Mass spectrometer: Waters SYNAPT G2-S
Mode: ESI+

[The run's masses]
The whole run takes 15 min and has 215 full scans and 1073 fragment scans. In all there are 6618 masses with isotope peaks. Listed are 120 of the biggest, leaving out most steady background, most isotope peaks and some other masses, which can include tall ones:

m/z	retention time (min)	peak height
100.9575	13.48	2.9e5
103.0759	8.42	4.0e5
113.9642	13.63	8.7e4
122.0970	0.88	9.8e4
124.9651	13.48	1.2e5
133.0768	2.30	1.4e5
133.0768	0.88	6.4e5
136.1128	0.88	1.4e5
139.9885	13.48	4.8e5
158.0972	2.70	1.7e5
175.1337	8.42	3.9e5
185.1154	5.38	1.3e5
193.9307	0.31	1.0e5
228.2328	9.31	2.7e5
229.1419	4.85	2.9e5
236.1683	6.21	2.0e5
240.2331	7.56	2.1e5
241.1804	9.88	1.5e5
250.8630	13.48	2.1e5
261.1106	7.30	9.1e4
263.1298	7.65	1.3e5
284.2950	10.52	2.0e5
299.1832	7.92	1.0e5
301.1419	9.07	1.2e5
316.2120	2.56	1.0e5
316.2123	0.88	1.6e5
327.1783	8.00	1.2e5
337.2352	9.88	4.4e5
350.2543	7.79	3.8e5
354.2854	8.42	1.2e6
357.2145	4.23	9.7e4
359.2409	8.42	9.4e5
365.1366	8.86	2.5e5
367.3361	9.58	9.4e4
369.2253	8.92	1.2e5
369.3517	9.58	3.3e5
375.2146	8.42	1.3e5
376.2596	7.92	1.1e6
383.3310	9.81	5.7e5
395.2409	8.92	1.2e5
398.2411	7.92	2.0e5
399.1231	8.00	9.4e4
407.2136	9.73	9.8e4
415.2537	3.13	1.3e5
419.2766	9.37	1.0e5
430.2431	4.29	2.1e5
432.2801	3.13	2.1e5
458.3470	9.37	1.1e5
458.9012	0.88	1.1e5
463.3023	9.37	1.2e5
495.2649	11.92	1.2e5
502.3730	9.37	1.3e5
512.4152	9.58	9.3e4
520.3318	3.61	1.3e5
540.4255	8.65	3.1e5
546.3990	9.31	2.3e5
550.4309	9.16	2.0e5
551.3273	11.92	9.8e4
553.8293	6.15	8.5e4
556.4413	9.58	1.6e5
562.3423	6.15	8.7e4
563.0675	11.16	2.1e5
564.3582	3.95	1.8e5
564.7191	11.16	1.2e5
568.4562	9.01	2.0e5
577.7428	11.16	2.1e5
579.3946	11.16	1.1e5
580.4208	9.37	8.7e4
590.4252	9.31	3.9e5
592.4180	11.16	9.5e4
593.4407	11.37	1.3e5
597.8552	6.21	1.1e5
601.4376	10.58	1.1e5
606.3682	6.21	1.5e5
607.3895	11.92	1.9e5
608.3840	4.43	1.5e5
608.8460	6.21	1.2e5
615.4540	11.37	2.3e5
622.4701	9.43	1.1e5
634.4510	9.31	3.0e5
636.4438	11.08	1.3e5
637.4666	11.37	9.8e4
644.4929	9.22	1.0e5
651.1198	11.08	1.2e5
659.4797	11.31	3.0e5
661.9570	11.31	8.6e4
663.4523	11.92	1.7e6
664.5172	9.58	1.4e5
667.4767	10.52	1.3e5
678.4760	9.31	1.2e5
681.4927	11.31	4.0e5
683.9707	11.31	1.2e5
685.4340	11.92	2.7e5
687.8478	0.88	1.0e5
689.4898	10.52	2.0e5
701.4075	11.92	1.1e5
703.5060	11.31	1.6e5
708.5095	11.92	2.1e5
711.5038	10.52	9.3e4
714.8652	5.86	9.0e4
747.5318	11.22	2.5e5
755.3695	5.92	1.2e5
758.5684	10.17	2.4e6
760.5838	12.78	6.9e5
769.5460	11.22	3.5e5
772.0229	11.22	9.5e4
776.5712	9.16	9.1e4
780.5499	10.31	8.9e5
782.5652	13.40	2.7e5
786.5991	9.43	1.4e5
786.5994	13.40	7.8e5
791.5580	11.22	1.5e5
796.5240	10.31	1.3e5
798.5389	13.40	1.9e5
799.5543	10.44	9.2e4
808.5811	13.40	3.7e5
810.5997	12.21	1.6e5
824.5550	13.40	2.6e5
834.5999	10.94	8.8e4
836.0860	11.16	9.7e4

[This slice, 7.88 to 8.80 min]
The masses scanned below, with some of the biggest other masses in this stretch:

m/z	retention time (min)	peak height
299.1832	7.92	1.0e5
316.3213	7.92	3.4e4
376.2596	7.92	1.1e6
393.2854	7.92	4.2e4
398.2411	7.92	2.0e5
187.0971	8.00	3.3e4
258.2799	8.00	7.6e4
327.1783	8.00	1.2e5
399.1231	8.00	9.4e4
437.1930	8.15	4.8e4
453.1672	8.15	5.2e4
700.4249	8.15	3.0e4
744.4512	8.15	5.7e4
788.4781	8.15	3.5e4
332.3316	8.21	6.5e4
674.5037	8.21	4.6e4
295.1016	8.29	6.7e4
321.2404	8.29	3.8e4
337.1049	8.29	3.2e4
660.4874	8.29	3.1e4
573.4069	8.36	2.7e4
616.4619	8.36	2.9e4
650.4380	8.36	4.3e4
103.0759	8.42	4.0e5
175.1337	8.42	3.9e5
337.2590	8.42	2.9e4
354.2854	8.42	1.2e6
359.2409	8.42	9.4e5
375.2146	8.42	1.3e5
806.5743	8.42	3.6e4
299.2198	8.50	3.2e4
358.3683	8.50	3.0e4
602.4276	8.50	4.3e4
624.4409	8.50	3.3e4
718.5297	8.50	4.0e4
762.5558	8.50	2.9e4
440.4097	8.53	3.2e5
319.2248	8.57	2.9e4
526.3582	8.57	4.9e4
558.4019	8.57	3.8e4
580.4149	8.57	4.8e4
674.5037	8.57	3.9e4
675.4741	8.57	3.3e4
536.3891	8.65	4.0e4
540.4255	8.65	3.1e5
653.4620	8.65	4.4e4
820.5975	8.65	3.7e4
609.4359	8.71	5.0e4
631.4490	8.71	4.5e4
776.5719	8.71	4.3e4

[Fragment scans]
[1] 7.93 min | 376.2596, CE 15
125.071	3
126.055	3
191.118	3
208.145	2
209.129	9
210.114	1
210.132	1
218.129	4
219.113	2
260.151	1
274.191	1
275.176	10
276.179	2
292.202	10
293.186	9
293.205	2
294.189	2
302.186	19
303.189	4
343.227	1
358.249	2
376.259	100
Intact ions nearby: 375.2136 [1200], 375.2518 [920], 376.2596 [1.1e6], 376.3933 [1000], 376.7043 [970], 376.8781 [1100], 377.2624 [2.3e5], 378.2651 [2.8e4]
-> Likely CC(C)(C)C(=O)Nc1cc(NC(=O)C(C)(C)C)cc(NC(=O)C(C)(C)C)c1 (C21H33N3O3, [M+H]+).
Assigned peaks: 125.071 = C6H9N2O+; 126.055 = C6H8NO2+; 191.118 = C11H15N2O+; 208.145 = C11H18N3O+; 209.129 = C11H17N2O2+; 210.114 = C11H16NO3+; 218.129 = C12H16N3O+; 219.113 = C12H15N2O2+; 275.176 = C16H23N2O2+ (piece *c1cc(NC(=O)C(C)(C)C)cc(NC(=O)C(C)(C)C)c1); 292.202 = C16H26N3O2+ (piece *Nc1cc(NC(=O)C(C)(C)C)cc(NC(=O)C(C)(C)C)c1); 293.186 = C16H25N2O3+ (loss of C5H9N); 302.186 = C17H24N3O2+ (loss of C4H10O); 358.249 = C21H32N3O2+ (loss of H2O); 376.259 = C21H34N3O3+ (precursor)
Structure candidates for C21H33N3O3 [M+H]+, most likely first: CC(C)(C)C(=O)Nc1cc(NC(=O)C(C)(C)C)cc(NC(=O)C(C)(C)C)c1 0.70; other 0.30

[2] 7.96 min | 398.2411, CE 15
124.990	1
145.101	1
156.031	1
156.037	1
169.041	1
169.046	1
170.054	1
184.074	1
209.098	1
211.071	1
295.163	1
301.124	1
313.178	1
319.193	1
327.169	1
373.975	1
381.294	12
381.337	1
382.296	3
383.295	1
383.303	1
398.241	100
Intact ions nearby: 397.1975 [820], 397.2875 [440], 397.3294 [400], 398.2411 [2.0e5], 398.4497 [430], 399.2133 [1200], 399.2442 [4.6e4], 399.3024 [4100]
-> Comes out with scan 1, and together they fit one molecule, C21H33N3O3, as [M+H]+ there and [M+Na]+ here. That would make the ion C21H33N3NaO3+.

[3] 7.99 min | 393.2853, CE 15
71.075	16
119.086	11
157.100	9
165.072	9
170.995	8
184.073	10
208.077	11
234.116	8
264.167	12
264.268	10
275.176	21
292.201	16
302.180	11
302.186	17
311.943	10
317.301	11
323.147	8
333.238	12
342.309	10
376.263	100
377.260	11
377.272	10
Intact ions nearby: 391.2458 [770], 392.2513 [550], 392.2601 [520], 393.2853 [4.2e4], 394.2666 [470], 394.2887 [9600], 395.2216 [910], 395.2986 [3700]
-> Comes out with scan 1, and the two masses fit one molecule, C21H33N3O3, as [M+H]+ there and [M+NH4]+ here. So this ion is probably C21H37N4O3+.
Assigned peaks: 119.086 = C9H11+; 157.100 = C12H13+; 208.077 = C14H10NO+; 264.268 = C18H34N+; 275.176 = C16H23N2O2+; 292.201 = C16H26N3O2+; 302.186 = C19H26O3+•; 376.263 = C21H34N3O3+ (loss of NH3)

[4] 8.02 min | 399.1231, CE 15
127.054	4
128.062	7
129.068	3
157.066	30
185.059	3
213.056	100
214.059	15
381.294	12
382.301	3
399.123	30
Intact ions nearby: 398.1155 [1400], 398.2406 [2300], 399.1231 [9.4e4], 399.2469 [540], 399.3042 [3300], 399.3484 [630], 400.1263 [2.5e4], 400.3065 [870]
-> C25H19O5+; most likely C25H18O5 as [M+H]+. No structure assigned.
Assigned peaks: 157.066 = C11H9O+; 213.056 = C13H9O3+; 399.123 = C25H19O5+ (precursor)
Structure candidates for C25H18O5 [M+H]+, most likely first: bis[4-(4-hydroxyphenoxy)phenyl]methanone, O=C(c1ccc(Oc2ccc(O)cc2)cc1)c1ccc(Oc2ccc(O)cc2)cc1 0.17; bis[4-hydroxy-2-(4-hydroxyphenyl)phenyl]methanone, O=C(c1ccc(O)cc1-c1ccc(O)cc1)c1ccc(O)cc1-c1ccc(O)cc1 0.08; bis[4-(3-hydroxyphenoxy)phenyl]methanone, O=C(c1ccc(Oc2cccc(O)c2)cc1)c1ccc(Oc2cccc(O)c2)cc1 0.07; other 0.68

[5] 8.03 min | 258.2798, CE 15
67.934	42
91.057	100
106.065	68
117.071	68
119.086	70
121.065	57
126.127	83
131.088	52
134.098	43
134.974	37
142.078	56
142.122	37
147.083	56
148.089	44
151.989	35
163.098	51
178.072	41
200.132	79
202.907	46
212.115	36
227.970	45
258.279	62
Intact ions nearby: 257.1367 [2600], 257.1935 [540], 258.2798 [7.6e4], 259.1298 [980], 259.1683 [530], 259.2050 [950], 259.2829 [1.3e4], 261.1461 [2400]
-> Ion formula probably C16H36NO+. A better scan would help confirm this. Much of the strong signal is not assigned to this ion.

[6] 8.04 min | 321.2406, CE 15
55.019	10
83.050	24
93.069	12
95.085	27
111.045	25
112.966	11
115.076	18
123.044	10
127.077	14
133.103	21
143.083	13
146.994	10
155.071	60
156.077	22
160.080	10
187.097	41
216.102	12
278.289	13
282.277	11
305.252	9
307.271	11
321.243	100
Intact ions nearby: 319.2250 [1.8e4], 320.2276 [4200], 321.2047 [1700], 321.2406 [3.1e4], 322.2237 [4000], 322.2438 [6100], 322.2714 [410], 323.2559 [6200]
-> Ion formula probably C20H33O3+.

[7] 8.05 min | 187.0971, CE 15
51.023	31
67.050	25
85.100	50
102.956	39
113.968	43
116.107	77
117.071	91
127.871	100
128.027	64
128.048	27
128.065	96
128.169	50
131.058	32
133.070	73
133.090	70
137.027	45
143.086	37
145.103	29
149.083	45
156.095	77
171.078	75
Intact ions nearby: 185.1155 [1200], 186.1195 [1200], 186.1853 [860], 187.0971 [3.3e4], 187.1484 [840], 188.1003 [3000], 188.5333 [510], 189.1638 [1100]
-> No confident formula. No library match.

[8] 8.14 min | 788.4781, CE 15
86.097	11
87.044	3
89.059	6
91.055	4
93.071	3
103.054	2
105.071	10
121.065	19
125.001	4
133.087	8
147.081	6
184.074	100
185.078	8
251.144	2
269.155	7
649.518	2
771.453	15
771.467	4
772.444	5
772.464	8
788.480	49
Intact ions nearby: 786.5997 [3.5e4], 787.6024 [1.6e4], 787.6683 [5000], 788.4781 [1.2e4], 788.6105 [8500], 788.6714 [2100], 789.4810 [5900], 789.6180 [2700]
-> No confident formula. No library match. The spectrum may be mixed.

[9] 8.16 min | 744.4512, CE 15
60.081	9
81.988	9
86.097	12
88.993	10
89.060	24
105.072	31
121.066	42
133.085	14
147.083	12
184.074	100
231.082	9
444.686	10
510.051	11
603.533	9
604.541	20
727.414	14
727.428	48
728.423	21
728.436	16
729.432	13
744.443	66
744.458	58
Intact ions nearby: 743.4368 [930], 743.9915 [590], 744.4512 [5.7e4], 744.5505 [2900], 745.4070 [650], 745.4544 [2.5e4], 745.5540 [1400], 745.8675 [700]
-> Precursor loses NH3 to 727.428. No confident formula. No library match.

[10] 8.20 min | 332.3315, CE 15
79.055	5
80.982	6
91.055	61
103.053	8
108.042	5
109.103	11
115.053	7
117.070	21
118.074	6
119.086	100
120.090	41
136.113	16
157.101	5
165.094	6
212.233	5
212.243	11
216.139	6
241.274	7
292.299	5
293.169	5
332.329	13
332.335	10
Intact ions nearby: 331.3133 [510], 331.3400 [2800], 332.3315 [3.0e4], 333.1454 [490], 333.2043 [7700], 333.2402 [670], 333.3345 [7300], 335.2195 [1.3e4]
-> Ion formula probably C23H42N+.
Assigned peaks: 79.055 = C6H7+; 91.055 = C7H7+; 103.053 = C8H7+; 117.070 = C9H9+; 119.086 = C9H11+; 136.113 = C9H14N+; 292.299 = C20H38N+ (loss of C3H4); 332.329 = C23H42N+ (precursor); 332.335 = C23H42N+ (precursor)

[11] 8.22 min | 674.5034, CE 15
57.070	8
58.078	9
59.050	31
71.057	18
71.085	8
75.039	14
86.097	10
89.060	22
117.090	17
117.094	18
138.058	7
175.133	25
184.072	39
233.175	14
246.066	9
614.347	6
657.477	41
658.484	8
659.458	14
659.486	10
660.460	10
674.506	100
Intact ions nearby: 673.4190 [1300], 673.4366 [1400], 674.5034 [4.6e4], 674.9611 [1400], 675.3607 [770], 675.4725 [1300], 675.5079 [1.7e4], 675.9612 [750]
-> Precursor loses NH3 to 657.477. No confident formula. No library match.

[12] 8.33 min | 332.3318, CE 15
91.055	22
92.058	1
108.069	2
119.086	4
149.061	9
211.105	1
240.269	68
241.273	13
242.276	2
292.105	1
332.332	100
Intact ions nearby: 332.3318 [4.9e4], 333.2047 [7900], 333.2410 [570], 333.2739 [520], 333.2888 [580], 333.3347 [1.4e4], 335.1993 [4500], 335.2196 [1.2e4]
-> Ion formula C23H42N+; adduct and structure open. Class: Benzene and substituted derivatives.
Assigned peaks: 91.055 = C7H7+; 119.086 = C9H11+; 240.269 = C16H34N+ (loss of C7H8); 332.332 = C23H42N+ (precursor)

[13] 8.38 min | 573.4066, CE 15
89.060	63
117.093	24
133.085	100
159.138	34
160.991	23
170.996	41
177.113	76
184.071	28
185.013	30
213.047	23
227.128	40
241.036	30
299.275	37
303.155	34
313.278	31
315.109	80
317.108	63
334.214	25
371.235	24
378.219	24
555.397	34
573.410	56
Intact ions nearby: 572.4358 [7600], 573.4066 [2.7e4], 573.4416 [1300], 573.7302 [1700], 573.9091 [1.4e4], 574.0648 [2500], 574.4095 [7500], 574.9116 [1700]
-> Likely multiply charged ion. This ion alone may not settle the call. The spectrum may be mixed.

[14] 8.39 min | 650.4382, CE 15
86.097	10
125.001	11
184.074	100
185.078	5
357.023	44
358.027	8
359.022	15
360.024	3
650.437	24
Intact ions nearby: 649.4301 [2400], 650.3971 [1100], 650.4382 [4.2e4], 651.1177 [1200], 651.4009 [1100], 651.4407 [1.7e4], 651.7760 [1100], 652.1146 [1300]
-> C33H65NO9P+; most likely C33H64NO9P as [M+H]+. No structure assigned.
Assigned peaks: 86.097 = C5H12N+; 125.001 = C2H6O4P+; 184.074 = C5H15NO4P+; 650.437 = C33H65NO9P+ (precursor)

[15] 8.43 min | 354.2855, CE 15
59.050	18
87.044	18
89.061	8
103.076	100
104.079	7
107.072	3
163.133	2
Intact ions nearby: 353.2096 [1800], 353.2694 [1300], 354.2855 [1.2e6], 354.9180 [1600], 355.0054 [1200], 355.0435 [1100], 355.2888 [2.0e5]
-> C17H40NO6+; most likely C17H36O6 as [M+NH4]+. No structure assigned.
Assigned peaks: 59.050 = C3H7O+; 87.044 = C4H7O2+; 89.061 = C4H9O2+; 103.076 = C5H11O2+
Structure candidates for C17H36O6 [M+NH4]+, most likely first: CCCCOCCOCCOCOCCOCCOCCCC 0.42; other 0.58

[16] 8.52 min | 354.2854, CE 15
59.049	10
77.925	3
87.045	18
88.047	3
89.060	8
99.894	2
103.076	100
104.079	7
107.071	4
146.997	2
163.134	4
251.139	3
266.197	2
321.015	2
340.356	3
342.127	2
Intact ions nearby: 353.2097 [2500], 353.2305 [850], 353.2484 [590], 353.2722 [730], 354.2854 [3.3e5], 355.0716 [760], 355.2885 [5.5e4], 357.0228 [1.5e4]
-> C17H40NO6+; most likely C17H36O6 as [M+NH4]+. No structure assigned. A better scan would help confirm this.
Assigned peaks: 59.049 = C3H7O+; 87.045 = C4H7O2+; 89.060 = C4H9O2+; 103.076 = C5H11O2+
Structure candidates for C17H36O6 [M+NH4]+, most likely first: CCCCOCCOCCOCOCCOCCOCCCC 0.38; other 0.62

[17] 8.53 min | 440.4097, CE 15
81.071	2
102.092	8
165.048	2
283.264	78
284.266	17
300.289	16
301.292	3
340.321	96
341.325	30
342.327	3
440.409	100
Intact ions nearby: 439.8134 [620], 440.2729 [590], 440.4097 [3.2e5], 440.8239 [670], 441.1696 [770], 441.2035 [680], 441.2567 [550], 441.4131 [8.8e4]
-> C27H54NO3+; most likely C27H53NO3 as [M+H]+. No structure assigned. Class: Fatty Acyls.
Assigned peaks: 102.092 = C5H12NO+; 283.264 = C18H35O2+; 300.289 = C18H38NO2+; 340.321 = C21H42NO2+; 440.409 = C27H54NO3+ (precursor)
Structure candidates for C27H53NO3 [M+H]+, most likely first: CCCCCCCCCCCCCCCC(=O)OCCN1C(C)(C)CC(O)CC1(C)C (in silico) 0.21; other 0.79

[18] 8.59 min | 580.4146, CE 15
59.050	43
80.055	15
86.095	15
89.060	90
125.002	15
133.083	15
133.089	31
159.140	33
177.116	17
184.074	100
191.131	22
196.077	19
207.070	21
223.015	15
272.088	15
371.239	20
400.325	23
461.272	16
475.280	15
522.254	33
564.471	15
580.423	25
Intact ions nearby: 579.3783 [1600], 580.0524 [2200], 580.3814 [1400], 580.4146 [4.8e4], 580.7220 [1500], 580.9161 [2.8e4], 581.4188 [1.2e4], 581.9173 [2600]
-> Likely multiply charged ion. This ion alone may not settle the call.

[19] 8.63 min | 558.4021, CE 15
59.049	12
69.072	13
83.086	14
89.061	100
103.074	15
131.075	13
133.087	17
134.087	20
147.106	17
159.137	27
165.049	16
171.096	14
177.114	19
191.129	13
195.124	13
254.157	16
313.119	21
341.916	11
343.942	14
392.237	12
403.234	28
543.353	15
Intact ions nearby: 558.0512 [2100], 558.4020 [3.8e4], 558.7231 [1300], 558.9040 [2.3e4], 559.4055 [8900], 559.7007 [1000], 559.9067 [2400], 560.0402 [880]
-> Likely multiply charged ion. This ion alone may not settle the call.

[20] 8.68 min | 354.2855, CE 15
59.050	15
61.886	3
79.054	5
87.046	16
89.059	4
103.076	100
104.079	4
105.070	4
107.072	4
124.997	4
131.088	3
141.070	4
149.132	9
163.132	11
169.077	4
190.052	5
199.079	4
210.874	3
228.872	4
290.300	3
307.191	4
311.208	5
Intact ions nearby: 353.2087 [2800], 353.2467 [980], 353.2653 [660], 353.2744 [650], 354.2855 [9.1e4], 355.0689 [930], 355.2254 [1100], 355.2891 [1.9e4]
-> No confident formula. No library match.

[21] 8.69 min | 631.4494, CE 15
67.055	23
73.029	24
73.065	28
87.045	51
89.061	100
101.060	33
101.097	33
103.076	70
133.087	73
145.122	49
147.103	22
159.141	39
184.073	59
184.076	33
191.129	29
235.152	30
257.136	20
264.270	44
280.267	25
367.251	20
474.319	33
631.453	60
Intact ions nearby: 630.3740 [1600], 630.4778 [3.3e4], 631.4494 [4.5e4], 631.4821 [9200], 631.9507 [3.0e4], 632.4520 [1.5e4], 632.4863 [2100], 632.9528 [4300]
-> Likely multiply charged ion. This ion alone may not settle the call. The spectrum may be mixed.

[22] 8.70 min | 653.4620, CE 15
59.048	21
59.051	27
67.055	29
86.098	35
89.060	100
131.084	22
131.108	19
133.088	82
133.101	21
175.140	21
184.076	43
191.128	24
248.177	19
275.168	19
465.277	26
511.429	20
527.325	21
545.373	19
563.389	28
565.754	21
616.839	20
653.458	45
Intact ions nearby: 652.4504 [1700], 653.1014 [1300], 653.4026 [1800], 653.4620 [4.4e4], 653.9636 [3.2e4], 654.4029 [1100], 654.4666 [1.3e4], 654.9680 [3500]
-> Likely multiply charged ion. This ion alone may not settle the call. The spectrum may be mixed.

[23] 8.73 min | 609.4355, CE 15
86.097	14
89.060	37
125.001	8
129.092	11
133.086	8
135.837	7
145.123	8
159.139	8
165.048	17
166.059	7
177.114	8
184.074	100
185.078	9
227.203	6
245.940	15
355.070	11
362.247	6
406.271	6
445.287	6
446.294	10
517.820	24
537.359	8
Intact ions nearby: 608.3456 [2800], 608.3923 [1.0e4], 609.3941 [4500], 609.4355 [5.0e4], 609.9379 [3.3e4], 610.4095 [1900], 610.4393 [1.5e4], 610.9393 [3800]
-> Likely multiply charged ion. This ion alone may not settle the call. The spectrum may be mixed.

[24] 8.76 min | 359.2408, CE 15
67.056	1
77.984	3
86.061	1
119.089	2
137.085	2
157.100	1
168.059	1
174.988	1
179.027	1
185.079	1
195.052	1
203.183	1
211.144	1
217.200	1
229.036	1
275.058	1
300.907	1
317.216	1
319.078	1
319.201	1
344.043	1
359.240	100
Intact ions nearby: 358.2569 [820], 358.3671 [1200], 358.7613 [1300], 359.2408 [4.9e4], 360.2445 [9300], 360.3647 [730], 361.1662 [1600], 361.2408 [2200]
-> This mass peaks at the same time as that of scan 15, and together they fit one molecule, C17H36O6, as [M+NH4]+ there and [M+Na]+ here. Going by this scan only: No confident formula. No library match.

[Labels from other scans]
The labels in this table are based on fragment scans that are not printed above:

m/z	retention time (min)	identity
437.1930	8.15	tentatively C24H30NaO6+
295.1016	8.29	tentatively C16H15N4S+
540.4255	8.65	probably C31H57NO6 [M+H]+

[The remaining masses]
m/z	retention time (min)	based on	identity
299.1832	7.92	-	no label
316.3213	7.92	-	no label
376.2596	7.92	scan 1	likely CC(C)(C)C(=O)Nc1cc(NC(=O)C(C)(C)C)cc(NC(=O)C(C)(C)C)c1, C21H33N3O3 [M+H]+, usually a lab contaminant
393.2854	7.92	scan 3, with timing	probably [M+NH4]+ of the molecule that gives 376.2596 (C21H33N3O3), usually a lab contaminant
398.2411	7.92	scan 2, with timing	probably [M+Na]+ of the molecule that gives 376.2596 (C21H33N3O3), usually a lab contaminant
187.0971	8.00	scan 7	no label
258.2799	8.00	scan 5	tentatively C16H36NO+ (the spectrum may be mixed)
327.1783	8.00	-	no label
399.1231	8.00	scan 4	probably C25H18O5 [M+H]+
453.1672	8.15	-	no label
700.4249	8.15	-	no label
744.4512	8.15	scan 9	no label
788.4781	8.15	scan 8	no label
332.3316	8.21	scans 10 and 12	tentatively C23H42N+
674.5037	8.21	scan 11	no label
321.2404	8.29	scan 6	tentatively C20H33O3+
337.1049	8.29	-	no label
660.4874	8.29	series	likely a PEG-type polymer or detergent, in a series with steps of C2H4O
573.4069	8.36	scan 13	probably a multiply charged ion, in a PEG-type series, so probably a contaminant
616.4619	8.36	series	likely a PEG-type polymer or detergent, in a series with steps of C2H4O
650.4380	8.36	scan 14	probably C33H64NO9P [M+H]+
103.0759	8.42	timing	probably an in-source fragment of the molecule that gives 354.2854 (C17H36O6)
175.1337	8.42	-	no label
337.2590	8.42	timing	probably [M+H]+ of the molecule that gives 354.2854 (C17H36O6)
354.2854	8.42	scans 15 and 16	probably C17H36O6 [M+NH4]+
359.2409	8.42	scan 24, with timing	probably [M+Na]+ of the molecule that gives 354.2854 (C17H36O6)
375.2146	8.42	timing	probably [M+K]+ of the molecule that gives 354.2854 (C17H36O6)
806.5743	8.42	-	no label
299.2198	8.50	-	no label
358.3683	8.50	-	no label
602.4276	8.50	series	likely a PEG-type polymer or detergent, in a series with steps of C2H4O
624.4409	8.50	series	likely a PEG-type polymer or detergent, in a series with steps of C2H4O
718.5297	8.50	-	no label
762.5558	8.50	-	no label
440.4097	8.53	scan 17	probably C27H53NO3 [M+H]+
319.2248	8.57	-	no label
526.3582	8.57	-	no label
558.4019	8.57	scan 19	probably a multiply charged ion, in a PEG-type series, so probably a contaminant
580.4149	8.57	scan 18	probably a multiply charged ion, in a PEG-type series, so probably a contaminant
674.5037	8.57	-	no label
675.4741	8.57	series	likely a PEG-type polymer or detergent, in a series with steps of C2H4O
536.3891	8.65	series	likely a PEG-type polymer or detergent, in a series with steps of C2H4O
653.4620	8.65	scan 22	probably a multiply charged ion, in a PEG-type series, so probably a contaminant
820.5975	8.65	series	likely a PEG-type polymer or detergent, in a series with steps of C2H4O
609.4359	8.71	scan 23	probably a multiply charged ion, in a PEG-type series, so probably a contaminant
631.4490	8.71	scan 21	probably a multiply charged ion, in a PEG-type series, so probably a contaminant
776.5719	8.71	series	likely a PEG-type polymer or detergent, in a series with steps of C2H4O

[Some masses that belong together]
- At 7.92 min, 3 masses probably come from one molecule, likely CC(C)(C)C(=O)Nc1cc(NC(=O)C(C)(C)C)cc(NC(=O)C(C)(C)C)c1 (C21H33N3O3), usually a lab contaminant: 376.2596 [M+H]+, 398.2411 [M+Na]+ and 393.2854 [M+NH4]+.
- At 8.42 min, 5 masses probably come from one molecule, C17H36O6: 354.2854 [M+NH4]+, 337.2590 [M+H]+, 359.2409 [M+Na]+, 375.2146 [M+K]+ and 103.0759 fragment.